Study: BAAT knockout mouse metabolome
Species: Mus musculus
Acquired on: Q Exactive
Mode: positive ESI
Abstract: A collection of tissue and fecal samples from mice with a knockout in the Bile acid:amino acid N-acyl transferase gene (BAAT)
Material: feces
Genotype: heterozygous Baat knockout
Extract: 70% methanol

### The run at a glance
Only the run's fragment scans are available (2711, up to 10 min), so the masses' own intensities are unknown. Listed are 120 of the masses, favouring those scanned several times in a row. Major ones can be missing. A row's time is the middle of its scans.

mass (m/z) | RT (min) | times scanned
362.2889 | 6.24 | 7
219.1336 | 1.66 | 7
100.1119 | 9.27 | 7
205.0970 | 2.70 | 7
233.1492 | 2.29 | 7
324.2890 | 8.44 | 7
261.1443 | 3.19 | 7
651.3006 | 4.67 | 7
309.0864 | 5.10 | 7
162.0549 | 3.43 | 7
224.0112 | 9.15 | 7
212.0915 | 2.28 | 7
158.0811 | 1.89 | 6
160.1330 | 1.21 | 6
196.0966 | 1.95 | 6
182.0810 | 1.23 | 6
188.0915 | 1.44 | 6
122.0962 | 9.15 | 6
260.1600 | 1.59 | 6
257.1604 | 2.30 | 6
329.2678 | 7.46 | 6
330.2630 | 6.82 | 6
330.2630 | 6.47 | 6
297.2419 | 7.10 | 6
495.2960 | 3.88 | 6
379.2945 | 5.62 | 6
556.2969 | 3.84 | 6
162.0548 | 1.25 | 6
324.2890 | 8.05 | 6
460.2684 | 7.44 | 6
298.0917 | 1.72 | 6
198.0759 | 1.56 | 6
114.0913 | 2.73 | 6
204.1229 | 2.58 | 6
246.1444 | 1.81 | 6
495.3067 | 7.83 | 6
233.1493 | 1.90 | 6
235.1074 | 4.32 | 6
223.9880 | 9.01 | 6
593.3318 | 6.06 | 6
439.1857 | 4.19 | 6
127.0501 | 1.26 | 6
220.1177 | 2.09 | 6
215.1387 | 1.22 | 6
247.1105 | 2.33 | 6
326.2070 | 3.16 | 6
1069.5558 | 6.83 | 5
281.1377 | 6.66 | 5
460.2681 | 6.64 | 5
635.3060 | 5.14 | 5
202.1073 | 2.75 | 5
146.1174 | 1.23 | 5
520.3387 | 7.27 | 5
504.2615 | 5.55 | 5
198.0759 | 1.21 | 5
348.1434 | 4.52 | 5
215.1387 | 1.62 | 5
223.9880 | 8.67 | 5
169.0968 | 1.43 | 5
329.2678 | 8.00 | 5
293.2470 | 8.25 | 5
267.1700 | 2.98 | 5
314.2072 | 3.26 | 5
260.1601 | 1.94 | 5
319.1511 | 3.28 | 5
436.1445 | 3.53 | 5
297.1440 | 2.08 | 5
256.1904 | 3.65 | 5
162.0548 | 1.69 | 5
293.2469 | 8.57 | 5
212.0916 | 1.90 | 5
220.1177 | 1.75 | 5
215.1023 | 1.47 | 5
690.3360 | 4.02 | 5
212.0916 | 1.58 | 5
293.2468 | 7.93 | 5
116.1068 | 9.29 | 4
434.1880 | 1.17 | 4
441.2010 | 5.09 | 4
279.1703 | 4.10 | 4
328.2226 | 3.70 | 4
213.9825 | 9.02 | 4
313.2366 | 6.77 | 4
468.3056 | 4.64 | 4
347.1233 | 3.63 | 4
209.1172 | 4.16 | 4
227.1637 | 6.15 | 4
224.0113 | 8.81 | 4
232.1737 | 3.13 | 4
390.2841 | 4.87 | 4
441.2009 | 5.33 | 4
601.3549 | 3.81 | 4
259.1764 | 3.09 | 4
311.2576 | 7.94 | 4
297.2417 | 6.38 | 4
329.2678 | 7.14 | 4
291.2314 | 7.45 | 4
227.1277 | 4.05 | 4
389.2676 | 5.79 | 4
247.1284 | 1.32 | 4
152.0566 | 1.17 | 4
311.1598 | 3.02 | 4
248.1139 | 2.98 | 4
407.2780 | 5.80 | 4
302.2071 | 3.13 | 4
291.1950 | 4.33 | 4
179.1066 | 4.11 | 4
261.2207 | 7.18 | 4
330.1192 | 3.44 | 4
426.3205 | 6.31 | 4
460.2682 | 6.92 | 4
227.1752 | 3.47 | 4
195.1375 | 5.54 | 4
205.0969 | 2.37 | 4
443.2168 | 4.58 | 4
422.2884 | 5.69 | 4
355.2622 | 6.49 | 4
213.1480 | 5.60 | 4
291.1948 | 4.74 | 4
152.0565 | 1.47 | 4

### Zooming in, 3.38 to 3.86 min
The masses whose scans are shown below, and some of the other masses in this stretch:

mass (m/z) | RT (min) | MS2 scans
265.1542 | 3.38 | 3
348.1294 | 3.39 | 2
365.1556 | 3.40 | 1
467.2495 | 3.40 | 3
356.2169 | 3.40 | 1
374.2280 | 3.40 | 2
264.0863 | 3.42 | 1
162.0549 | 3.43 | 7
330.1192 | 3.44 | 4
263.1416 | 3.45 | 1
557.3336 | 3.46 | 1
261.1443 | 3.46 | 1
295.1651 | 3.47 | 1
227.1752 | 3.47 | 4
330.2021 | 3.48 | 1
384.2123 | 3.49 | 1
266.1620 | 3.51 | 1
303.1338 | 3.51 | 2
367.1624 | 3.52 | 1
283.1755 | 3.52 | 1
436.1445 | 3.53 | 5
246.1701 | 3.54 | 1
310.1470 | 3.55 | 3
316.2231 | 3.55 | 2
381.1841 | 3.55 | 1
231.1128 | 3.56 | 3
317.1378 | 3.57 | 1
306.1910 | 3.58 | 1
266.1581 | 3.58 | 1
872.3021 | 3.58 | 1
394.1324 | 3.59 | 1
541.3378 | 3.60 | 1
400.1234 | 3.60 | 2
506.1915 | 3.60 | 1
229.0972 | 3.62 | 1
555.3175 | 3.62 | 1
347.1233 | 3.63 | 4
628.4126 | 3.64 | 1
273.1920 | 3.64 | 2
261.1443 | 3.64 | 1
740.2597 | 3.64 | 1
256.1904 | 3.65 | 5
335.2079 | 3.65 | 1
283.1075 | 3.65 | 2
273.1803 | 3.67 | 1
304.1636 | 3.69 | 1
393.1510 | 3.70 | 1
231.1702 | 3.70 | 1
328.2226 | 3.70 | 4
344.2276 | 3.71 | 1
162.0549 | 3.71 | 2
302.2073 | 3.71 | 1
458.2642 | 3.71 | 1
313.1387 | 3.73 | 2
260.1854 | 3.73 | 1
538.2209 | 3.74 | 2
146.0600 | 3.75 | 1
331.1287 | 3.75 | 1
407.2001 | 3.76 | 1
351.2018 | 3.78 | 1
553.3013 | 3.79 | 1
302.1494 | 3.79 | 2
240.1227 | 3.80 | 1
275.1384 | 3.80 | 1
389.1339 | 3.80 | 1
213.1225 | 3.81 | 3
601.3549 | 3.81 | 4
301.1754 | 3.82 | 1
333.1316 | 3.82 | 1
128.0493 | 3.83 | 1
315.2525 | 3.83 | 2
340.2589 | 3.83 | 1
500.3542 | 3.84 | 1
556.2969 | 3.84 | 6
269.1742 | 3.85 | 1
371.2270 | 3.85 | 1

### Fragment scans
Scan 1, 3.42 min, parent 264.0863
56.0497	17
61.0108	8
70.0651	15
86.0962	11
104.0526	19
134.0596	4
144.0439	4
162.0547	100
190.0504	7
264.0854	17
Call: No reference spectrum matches. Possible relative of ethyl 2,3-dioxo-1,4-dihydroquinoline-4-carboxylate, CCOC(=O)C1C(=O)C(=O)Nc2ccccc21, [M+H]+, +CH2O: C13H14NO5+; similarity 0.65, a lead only. Formula candidates: C13H14NO5+ 0.90. If right, neutral C13H13NO5, [M+H]+. Assuming C13H14NO5+: fragment formulas: 190.0504 C10H8NO3+, 162.0547 C9H8NO2+, 144.0439 C9H6NO+, 134.0596 C8H8NO+, 70.0651 C4H8N+, 56.0497 C3H6N+.

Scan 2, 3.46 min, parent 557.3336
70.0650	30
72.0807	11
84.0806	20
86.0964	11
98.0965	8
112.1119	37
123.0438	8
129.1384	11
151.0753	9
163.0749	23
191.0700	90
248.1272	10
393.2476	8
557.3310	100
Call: Ion C30H45N4O6+, likely [M+H]+ of C30H44N4O6; structure open.
Structure candidates for C30H44N4O6 [M+H]+, most likely first:
COc1ccc(C=CC(=O)NCCCNCCCCN(CCCN)C(=O)CCc2ccc(O)c(O)c2)cc1OC (in silico), p=6%
COc1ccc(C=CC(=O)NCCCNCCCCNCCCNC(=O)CCc2ccc(O)c(O)c2)cc1OC (in silico), p=5%
other, p=89%
Peak assignments:
70.0650: C4H8N+
72.0807: C4H10N+
84.0806: C5H10N+
86.0964: C5H12N+
98.0965: C6H12N+
112.1119: C7H14N+
123.0438: C7H7O2+
129.1384: C7H17N2+
151.0753: C9H11O2+
163.0749: C10H11O2+
191.0700: C11H11O3+
248.1272: C14H18NO3+
393.2476: C20H33N4O4+
557.3310: C30H45N4O6+ (precursor)

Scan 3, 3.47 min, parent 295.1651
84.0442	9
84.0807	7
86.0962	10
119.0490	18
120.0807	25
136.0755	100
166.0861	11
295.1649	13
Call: Ion C15H23N2O4+, likely [M+H]+ of C15H22N2O4; structure open. Likely class: Carboxylic acids and derivatives.
Structure candidates for C15H22N2O4 [M+H]+, most likely first:
H-Tyr-Leu-OH, CC(C)CC(NC(=O)C(N)Cc1ccc(O)cc1)C(=O)O, p=11%
H-Tyr-Ile-OH, CCC(C)C(NC(=O)C(N)Cc1ccc(O)cc1)C(=O)O, p=7%
other, p=82%
Peak assignments:
84.0442: C4H6NO+
84.0807: C5H10N+
86.0962: C5H12N+
119.0490: C8H7O+
120.0807: C8H10N+
136.0755: C8H10NO+
166.0861: C9H12NO2+
295.1649: C15H23N2O4+ (precursor)

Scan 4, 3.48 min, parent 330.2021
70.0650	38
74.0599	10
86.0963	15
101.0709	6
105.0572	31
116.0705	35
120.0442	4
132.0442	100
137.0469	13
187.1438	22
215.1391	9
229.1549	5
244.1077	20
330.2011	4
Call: Ion C15H28N3O5+, likely [M+H]+ of C15H27N3O5; structure open. Likely class: Carboxylic acids and derivatives.
Structure candidates for C15H27N3O5 [M+H]+, most likely first:
Thr-Leu-Pro, CC(C)CC(NC(=O)C(N)C(C)O)C(=O)N1CCCC1C(=O)O, p=9%
Thr-Ile-Pro, CCC(C)C(NC(=O)C(N)C(C)O)C(=O)N1CCCC1C(=O)O, p=9%
other, p=82%
Peak assignments:
70.0650: C4H8N+
74.0599: C3H8NO+
86.0963: C5H12N+
101.0709: C4H9N2O+
105.0572: C7H7N+•
116.0705: C5H10NO2+
120.0442: C7H6NO+
132.0442: C8H6NO+
137.0469: C7H7NO2+•
187.1438: C9H19N2O2+
215.1391: C10H19N2O3+
229.1549: C11H21N2O3+
330.2011: C15H28N3O5+ (precursor)

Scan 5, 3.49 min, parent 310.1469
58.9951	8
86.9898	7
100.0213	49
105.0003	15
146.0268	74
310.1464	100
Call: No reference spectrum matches. Formula candidates: C16H24NO3S+ 0.89. If right, neutral C16H23NO3S, [M+H]+. Assuming C16H24NO3S+: fragment formulas: 146.0268 C5H8NO2S+, 105.0003 C3H5O2S+, 100.0213 C4H6NS+, 86.9898 C3H3OS+, 58.9951 C2H3S+.

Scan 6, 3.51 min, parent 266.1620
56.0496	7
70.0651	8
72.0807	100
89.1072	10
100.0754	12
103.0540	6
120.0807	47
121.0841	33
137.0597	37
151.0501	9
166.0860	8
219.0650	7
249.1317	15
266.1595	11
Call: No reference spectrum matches. No formula scored well. Fragments with one fitting formula: 120.0807 C8H10N+, 103.0540 C8H7+, 100.0754 C5H10NO+, 89.1072 C4H13N2+, 72.0807 C4H10N+, 70.0651 C4H8N+, 56.0496 C3H6N+.

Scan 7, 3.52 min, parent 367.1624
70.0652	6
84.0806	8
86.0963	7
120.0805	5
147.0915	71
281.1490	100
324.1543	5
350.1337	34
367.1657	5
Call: Best ion formula, uncertain: C16H28KN2O5+. This ion alone may not settle the call.
Peak assignments:
70.0652: C4H8N+
84.0806: C5H10N+
86.0963: C5H12N+
120.0805: C8H10N+
147.0915: C9H11N2+
281.1490: C14H21N2O4+
367.1657: C16H28KN2O5+ (precursor)

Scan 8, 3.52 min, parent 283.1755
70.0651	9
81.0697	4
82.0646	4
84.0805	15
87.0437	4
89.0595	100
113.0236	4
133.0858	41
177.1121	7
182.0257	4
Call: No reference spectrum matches. Formula candidates: C13H23N4O3+ 0.78. If right, neutral C13H22N4O3, [M+H]+. Assuming C13H23N4O3+: assigned product ions: 113.0236 C5H5O3+, 87.0437 C4H7O2+, 84.0805 C5H10N+, 82.0646 C5H8N+, 81.0697 C6H9+, 70.0651 C4H8N+.

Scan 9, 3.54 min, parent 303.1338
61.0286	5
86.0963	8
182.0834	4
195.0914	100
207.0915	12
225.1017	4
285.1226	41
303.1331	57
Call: [M+H]+ of C16H18N2O4; best candidate, uncertain: Aspergillspin B, OCC(O)C(O)CC(O)c1nccc2c1[nH]c1ccccc12.
Structure candidates for C16H18N2O4 [M+H]+, most likely first:
Aspergillspin B, OCC(O)C(O)CC(O)c1nccc2c1[nH]c1ccccc12, p=69%
other, p=31%
Peak assignments:
61.0286: C2H5O2+
86.0963: C5H12N+
195.0914: C13H11N2+
207.0915: C14H11N2+
225.1017: C14H13N2O+
285.1226: C16H17N2O3+
303.1331: C16H19N2O4+ (precursor)

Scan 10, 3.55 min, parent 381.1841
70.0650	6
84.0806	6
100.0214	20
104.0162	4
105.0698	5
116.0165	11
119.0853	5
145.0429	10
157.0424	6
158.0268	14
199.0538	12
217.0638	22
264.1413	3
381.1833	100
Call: Best ion formula, uncertain: C18H26N3O6+. What was isolated is the M+1 isotope of that ion.

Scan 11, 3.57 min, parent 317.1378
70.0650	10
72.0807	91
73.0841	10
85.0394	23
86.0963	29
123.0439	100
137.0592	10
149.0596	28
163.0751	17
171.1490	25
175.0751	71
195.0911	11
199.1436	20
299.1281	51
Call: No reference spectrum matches. No formula scored well. Losses from the precursor: H2O to 299.1281. Fragments with one fitting formula: 171.1490 C9H19N2O+, 123.0439 C7H7O2+, 86.0963 C5H12N+, 85.0394 C3H5N2O+, 72.0807 C4H10N+, 70.0650 C4H8N+.

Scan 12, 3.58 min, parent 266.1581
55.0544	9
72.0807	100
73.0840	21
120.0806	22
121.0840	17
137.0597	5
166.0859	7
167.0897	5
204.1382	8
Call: [M+H]+ of C14H20N2O3; a weak lead is Phenylalanylvaline, CC(C)C(NC(=O)C(N)Cc1ccccc1)C(=O)O or something close to it. What was isolated is the M+1 isotope of that ion.

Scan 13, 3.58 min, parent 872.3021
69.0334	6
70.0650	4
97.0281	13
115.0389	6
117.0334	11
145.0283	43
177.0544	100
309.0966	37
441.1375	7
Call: Ion C35H54NO24+, likely [M+NH4]+ of C35H50O24; structure open.
Peak assignments:
69.0334: C4H5O+
97.0281: C5H5O2+
115.0389: C5H7O3+
117.0334: C8H5O+
145.0283: C9H5O2+
177.0544: C10H9O3+
309.0966: C15H17O7+
441.1375: C20H25O11+

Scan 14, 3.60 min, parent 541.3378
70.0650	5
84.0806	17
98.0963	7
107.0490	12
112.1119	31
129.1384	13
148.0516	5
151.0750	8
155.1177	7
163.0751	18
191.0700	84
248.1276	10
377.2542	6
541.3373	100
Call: Ion C30H45N4O5+, likely [M+H]+ of C30H44N4O5; structure open.
Peak assignments:
70.0650: C4H8N+
84.0806: C5H10N+
98.0963: C6H12N+
107.0490: C7H7O+
112.1119: C7H14N+
129.1384: C7H17N2+
151.0750: C9H11O2+
155.1177: C8H15N2O+
163.0751: C10H11O2+
191.0700: C11H11O3+
248.1276: C14H18NO3+
377.2542: C20H33N4O3+
541.3373: C30H45N4O5+ (precursor)

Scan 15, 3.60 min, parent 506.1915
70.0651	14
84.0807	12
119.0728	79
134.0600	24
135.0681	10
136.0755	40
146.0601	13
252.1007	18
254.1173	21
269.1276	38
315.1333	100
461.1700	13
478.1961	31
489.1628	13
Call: Ion C27H28N3O7+, likely [M+H]+ of C27H27N3O7; structure open. Likely class: Carboxylic acids and derivatives.
Structure candidates for C27H27N3O7 [M+H]+, most likely first:
NC1Cc2ccc(O)c(c2)Oc2ccc(cc2)CC(C(=O)O)NC(=O)C(Cc2ccc(O)cc2)NC1=O (in silico), p=12%
other, p=88%
Peak assignments:
70.0651: C4H8N+
84.0807: C5H10N+
119.0728: C8H9N+•
134.0600: C8H8NO+
135.0681: C8H9NO+•
136.0755: C8H10NO+
146.0601: C9H8NO+
252.1007: C16H14NO2+
254.1173: C16H16NO2+
269.1276: C16H17N2O2+
315.1333: C17H19N2O4+
461.1700: C26H25N2O6+
478.1961: C26H28N3O6+

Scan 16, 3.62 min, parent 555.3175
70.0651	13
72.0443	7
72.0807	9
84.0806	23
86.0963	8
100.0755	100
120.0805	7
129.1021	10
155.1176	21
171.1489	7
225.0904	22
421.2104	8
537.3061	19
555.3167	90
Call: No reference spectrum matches. Formula candidates: C30H43N4O6+ 0.27. Losses from the precursor: H2O to 537.3061. Fragments with one fitting formula: 171.1489 C9H19N2O+, 155.1176 C8H15N2O+, 129.1021 C6H13N2O+, 120.0805 C8H10N+, 100.0755 C5H10NO+, 86.0963 C5H12N+, 84.0806 C5H10N+, 72.0807 C4H10N+, 72.0443 C3H6NO+, 70.0651 C4H8N+.

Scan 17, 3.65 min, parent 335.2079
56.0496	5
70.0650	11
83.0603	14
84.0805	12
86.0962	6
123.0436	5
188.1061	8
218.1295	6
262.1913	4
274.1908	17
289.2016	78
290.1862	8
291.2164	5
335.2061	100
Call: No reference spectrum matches. Formula candidates: C17H27N4O3+ 0.29. Losses from the precursor: CH2O2 to 289.2016. Fragments with one fitting formula: 123.0436 C7H7O2+, 86.0962 C5H12N+, 84.0805 C5H10N+, 83.0603 C4H7N2+, 70.0650 C4H8N+, 56.0496 C3H6N+.

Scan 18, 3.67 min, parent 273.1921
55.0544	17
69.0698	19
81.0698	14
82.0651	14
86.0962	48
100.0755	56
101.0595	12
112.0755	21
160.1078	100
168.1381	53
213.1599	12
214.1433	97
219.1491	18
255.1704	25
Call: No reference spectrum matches. Formula candidates: C12H25N4O3+ 0.66. If right, neutral C12H24N4O3, [M+H]+. Assuming C12H25N4O3+: peaks explained: 214.1433 C11H20NO3+, 213.1599 C11H21N2O2+, 168.1381 C10H18NO+, 160.1078 C6H14N3O2+, 112.0755 C6H10NO+, 101.0595 C5H9O2+, 100.0755 C5H10NO+, 86.0962 C5H12N+, 82.0651 C5H8N+, 81.0698 C6H9+, 69.0698 C5H9+, 55.0544 C4H7+.

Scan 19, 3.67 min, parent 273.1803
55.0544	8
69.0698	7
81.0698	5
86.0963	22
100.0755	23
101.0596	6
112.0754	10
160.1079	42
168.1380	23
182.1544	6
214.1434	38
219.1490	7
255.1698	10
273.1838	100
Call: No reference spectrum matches. No formula scored well. Losses from the precursor: H2O to 255.1698, 3 H2O to 219.1490. Fragments with one fitting formula: 168.1380 C10H18NO+, 112.0754 C6H10NO+, 101.0596 C5H9O2+, 100.0755 C5H10NO+, 86.0963 C5H12N+, 81.0698 C6H9+, 69.0698 C5H9+, 55.0544 C4H7+.

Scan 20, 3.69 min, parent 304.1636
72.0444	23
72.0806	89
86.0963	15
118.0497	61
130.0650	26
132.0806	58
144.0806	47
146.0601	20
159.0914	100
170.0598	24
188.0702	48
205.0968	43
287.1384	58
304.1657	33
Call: Likely tryptophylvaline, CC(C)C(NC(=O)C(N)Cc1c[nH]c2ccccc12)C(=O)O or a close isomer (C16H21N3O3, [M+H]+). Likely class: Carboxylic acids and derivatives.
Peak assignments:
72.0444: C3H6NO+
72.0806: C4H10N+
86.0963: C5H12N+
118.0497: C4H8NO3+
130.0650: C9H8N+
132.0806: C9H10N+
144.0806: C10H10N+
146.0601: C9H8NO+
159.0914: C10H11N2+
170.0598: C11H8NO+
188.0702: C11H10NO2+
205.0968: C11H13N2O2+
287.1384: C16H19N2O3+
304.1657: C16H22N3O3+ (precursor)

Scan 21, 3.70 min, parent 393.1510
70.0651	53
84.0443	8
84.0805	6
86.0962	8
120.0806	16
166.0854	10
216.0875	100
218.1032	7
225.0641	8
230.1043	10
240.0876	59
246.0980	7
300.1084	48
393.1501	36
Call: [M+H]+ of C16H20N6O6; best candidate, uncertain: COC(=O)NC(C(=O)OC)C(O)Cc1c(C)nc2n(C)c3nc[nH]c3c(=O)n12.
Structure candidates for C16H20N6O6 [M+H]+, most likely first:
COC(=O)NC(C(=O)OC)C(O)Cc1c(C)nc2n(C)c3nc[nH]c3c(=O)n12, p=66%
other, p=34%
Peak assignments:
70.0651: C4H8N+
84.0443: C4H6NO+
84.0805: C5H10N+
86.0962: C5H12N+
120.0806: C8H10N+
166.0854: C9H12NO2+
216.0875: C10H10N5O+
218.1032: C10H12N5O+
240.0876: C12H10N5O+
246.0980: C11H12N5O2+
300.1084: C14H14N5O3+
393.1501: C16H21N6O6+ (precursor)

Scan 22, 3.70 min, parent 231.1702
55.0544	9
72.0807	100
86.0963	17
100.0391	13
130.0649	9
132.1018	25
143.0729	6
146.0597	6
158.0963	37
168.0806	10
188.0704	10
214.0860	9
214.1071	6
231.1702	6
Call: Ion C11H23N2O3+, likely [M+H]+ of C11H22N2O3; structure open. Likely class: Carboxylic acids and derivatives.
Structure candidates for C11H22N2O3 [M+H]+, most likely first:
Valylleucine, CC(C)CC(NC(=O)C(N)C(C)C)C(=O)O, p=20%
ValylIsoleucine, CCC(C)C(NC(=O)C(N)C(C)C)C(=O)O, p=8%
2-(5-aminopentanoylamino)-4-methylpentanoic acid, CC(C)CC(NC(=O)CCCCN)C(=O)O, p=5%
other, p=67%
Peak assignments:
55.0544: C4H7+
72.0807: C4H10N+
86.0963: C5H12N+
100.0391: C4H6NO2+
132.1018: C6H14NO2+
231.1702: C11H23N2O3+ (precursor)

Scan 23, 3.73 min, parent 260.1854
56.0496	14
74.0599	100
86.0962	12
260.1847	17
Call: Best ion formula, uncertain: C13H26NO4+.
Peak assignments:
56.0496: C3H6N+
74.0599: C3H8NO+
86.0962: C5H12N+
260.1847: C13H26NO4+ (precursor)

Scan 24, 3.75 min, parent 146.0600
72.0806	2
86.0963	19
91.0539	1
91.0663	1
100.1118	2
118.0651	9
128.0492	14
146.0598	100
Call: Ion formula C9H8NO+; adduct and structure open.

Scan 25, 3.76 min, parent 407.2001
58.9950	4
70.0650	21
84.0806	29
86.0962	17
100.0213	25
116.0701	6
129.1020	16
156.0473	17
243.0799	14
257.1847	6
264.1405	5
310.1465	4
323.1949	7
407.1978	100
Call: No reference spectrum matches. Formula candidates: C21H31N2O4S+ 0.08. Fragments with one fitting formula: 129.1020 C6H13N2O+, 116.0701 C5H10NO2+, 86.0962 C5H12N+, 84.0806 C5H10N+, 70.0650 C4H8N+.

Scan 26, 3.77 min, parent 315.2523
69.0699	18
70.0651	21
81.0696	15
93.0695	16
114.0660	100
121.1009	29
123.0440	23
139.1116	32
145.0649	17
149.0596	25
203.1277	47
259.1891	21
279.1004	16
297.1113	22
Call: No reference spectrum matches. No formula scored well. Losses from the precursor: C4H8 to 259.1891. Fragments with one fitting formula: 139.1116 C9H15O+, 114.0660 C4H8N3O+, 93.0695 C7H9+, 81.0696 C6H9+, 70.0651 C4H8N+, 69.0699 C5H9+.

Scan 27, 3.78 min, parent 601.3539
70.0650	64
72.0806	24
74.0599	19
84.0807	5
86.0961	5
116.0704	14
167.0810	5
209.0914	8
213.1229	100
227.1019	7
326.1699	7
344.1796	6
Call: Best ion formula, uncertain: C27H49N6O9+.
Peak assignments:
70.0650: C4H8N+
72.0806: C4H10N+
74.0599: C3H8NO+
84.0807: C5H10N+
86.0961: C5H12N+
116.0704: C5H10NO2+
167.0810: C8H11N2O2+
209.0914: C10H13N2O3+
213.1229: C10H17N2O3+
227.1019: C10H15N2O4+
326.1699: C15H24N3O5+

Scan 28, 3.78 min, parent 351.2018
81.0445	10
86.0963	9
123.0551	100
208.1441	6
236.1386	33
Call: Ion C17H27N4O4+, likely [M+H]+ of C17H26N4O4; structure open.
Peak assignments:
81.0445: C4H5N2+
86.0963: C5H12N+
123.0551: C6H7N2O+
208.1441: C11H18N3O+
236.1386: C12H18N3O2+

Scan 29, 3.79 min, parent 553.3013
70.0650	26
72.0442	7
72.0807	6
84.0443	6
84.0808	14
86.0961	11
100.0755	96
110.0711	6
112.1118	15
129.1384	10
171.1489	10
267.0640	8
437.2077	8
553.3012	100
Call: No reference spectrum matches. Formula candidates: C30H41N4O6+ 0.15. Fragments with one fitting formula: 171.1489 C9H19N2O+, 129.1384 C7H17N2+, 112.1118 C7H14N+, 110.0711 C5H8N3+, 100.0755 C5H10NO+, 86.0961 C5H12N+, 84.0808 C5H10N+, 84.0443 C4H6NO+, 72.0807 C4H10N+, 72.0442 C3H6NO+, 70.0650 C4H8N+.

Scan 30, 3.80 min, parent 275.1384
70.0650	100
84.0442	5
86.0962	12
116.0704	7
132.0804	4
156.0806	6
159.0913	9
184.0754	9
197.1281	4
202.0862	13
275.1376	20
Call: Ion C15H19N2O3+, likely [M+H]+ of C15H18N2O3; structure open. Likely class: Carboxylic acids and derivatives.
Peak assignments:
70.0650: C4H8N+
84.0442: C4H6NO+
86.0962: C5H12N+
116.0704: C5H10NO2+
132.0804: C9H10N+
156.0806: C11H10N+
159.0913: C10H11N2+
184.0754: C12H10NO+
202.0862: C12H12NO2+
275.1376: C15H19N2O3+ (precursor)

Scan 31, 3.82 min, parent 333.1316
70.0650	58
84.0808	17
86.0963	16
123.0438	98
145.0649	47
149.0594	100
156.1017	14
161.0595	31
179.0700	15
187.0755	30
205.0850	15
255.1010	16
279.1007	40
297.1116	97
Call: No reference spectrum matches. No formula scored well. Losses from the precursor: 2 H2O to 297.1116, 3 H2O to 279.1007. Fragments with one fitting formula: 156.1017 C8H14NO2+, 123.0438 C7H7O2+, 86.0963 C5H12N+, 84.0808 C5H10N+, 70.0650 C4H8N+.

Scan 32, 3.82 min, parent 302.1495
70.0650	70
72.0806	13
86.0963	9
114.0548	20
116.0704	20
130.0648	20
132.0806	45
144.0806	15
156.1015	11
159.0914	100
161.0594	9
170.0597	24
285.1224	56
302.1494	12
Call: Likely trp-pro, NC(Cc1c[nH]c2ccccc12)C(=O)N1CCCC1C(=O)O or a close isomer (C16H19N3O3, [M+H]+).
Peak assignments:
70.0650: C4H8N+
72.0806: C4H10N+
86.0963: C5H12N+
114.0548: C5H8NO2+
116.0704: C5H10NO2+
130.0648: C9H8N+
132.0806: C9H10N+
144.0806: C10H10N+
156.1015: C8H14NO2+
159.0914: C10H11N2+
161.0594: C10H9O2+
170.0597: C11H8NO+
285.1224: C16H17N2O3+
302.1494: C16H20N3O3+ (precursor)

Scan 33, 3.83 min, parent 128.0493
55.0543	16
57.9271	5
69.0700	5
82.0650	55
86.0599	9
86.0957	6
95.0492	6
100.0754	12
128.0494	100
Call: Best ion formula, uncertain: C9H6N+. This ion alone may not settle the call.

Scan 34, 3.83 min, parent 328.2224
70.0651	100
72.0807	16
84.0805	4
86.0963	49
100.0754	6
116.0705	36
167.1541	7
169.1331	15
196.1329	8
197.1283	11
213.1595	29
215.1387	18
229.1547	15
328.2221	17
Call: Ion C16H30N3O4+, likely [M+H]+ of C16H29N3O4; structure open.
Structure candidates for C16H29N3O4 [M+H]+, most likely first:
Ile-Val-Pro, CCC(C)C(N)C(=O)NC(C(=O)N1CCCC1C(=O)O)C(C)C, p=14%
Leu-Val-Pro, CC(C)CC(N)C(=O)NC(C(=O)N1CCCC1C(=O)O)C(C)C, p=6%
Val-Ile-Pro, CCC(C)C(NC(=O)C(N)C(C)C)C(=O)N1CCCC1C(=O)O, p=6%
other, p=74%
Peak assignments:
70.0651: C4H8N+
72.0807: C4H10N+
84.0805: C5H10N+
86.0963: C5H12N+
100.0754: C5H10NO+
116.0705: C5H10NO2+
167.1541: C10H19N2+
169.1331: C9H17N2O+
196.1329: C11H18NO2+
197.1283: C10H17N2O2+
213.1595: C11H21N2O2+
215.1387: C10H19N2O3+
229.1547: C11H21N2O3+
328.2221: C16H30N3O4+ (precursor)

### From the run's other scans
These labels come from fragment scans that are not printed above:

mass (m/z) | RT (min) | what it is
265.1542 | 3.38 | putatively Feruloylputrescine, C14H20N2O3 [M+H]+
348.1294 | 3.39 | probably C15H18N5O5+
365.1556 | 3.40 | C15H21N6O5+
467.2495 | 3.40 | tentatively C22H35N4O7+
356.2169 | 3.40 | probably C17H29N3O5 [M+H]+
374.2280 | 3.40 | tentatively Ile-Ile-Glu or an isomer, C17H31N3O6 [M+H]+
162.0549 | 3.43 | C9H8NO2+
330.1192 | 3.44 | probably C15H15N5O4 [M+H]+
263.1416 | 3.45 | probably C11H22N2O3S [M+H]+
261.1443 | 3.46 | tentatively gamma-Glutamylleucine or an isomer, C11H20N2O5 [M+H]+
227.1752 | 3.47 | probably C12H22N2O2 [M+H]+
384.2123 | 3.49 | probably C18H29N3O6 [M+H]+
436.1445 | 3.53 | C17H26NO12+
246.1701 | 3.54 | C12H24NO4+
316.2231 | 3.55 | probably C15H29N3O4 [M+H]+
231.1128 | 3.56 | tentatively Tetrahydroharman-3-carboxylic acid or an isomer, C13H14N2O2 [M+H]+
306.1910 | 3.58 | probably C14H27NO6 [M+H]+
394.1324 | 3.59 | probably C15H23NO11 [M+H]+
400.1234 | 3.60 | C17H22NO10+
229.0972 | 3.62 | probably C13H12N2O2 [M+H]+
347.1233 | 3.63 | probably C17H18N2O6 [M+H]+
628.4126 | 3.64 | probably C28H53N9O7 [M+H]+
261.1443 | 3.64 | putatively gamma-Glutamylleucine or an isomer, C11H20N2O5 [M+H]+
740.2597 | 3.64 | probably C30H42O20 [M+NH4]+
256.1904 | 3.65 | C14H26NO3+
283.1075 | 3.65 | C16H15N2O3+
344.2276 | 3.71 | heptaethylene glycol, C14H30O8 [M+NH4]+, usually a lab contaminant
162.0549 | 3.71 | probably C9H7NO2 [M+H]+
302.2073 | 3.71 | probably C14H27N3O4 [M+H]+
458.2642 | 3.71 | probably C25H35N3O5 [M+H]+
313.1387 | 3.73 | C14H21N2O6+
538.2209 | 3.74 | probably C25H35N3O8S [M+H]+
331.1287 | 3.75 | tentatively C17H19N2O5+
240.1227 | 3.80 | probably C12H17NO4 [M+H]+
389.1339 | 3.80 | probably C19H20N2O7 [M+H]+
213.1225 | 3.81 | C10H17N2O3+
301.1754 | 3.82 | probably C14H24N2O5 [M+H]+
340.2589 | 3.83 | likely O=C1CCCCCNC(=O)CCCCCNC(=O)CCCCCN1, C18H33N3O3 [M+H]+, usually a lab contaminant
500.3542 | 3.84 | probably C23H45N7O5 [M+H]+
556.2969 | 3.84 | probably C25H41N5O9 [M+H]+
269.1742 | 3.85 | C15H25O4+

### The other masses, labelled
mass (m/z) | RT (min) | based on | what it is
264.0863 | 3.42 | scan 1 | not assigned
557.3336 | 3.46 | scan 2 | probably C30H44N4O6 [M+H]+
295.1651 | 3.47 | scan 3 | probably C15H22N2O4 [M+H]+
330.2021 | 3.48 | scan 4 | probably C15H27N3O5 [M+H]+
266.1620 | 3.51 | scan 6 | not assigned
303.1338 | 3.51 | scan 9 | tentatively Aspergillspin B, C16H18N2O4 [M+H]+
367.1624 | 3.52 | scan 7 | tentatively C16H28KN2O5+
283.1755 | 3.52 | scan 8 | not assigned
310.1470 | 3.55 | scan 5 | not assigned
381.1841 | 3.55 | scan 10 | perhaps an isotope peak of C18H26N3O6+
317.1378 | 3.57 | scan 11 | not assigned
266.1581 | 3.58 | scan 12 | perhaps an isotope peak of C14H21N2O3+
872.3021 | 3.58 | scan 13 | probably C35H50O24 [M+NH4]+
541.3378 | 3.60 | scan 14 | probably C30H44N4O5 [M+H]+
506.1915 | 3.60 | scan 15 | probably C27H27N3O7 [M+H]+
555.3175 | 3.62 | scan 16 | not assigned
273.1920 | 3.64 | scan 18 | not assigned
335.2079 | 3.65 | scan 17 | not assigned
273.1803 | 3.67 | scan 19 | not assigned
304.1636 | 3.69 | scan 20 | likely tryptophylvaline or an isomer, C16H21N3O3 [M+H]+
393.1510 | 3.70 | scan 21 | tentatively COC(=O)NC(C(=O)OC)C(O)Cc1c(C)nc2n(C)c3nc[nH]c3c(=O)n12, C16H20N6O6 [M+H]+
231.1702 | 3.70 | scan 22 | probably C11H22N2O3 [M+H]+
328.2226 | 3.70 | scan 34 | probably C16H29N3O4 [M+H]+
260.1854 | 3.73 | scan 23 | tentatively C13H26NO4+
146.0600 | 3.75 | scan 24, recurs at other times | probably C9H8NO+ (perhaps background, or a peak's tail)
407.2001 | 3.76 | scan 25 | not assigned
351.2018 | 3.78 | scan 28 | probably C17H26N4O4 [M+H]+
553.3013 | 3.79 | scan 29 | not assigned
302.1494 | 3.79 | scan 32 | likely trp-pro or an isomer, C16H19N3O3 [M+H]+
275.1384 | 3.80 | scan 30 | probably C15H18N2O3 [M+H]+
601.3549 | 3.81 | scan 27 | tentatively C27H49N6O9+
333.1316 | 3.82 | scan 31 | not assigned
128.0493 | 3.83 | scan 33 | tentatively C9H6N+
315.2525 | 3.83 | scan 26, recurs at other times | not assigned (perhaps background, or a peak's tail)
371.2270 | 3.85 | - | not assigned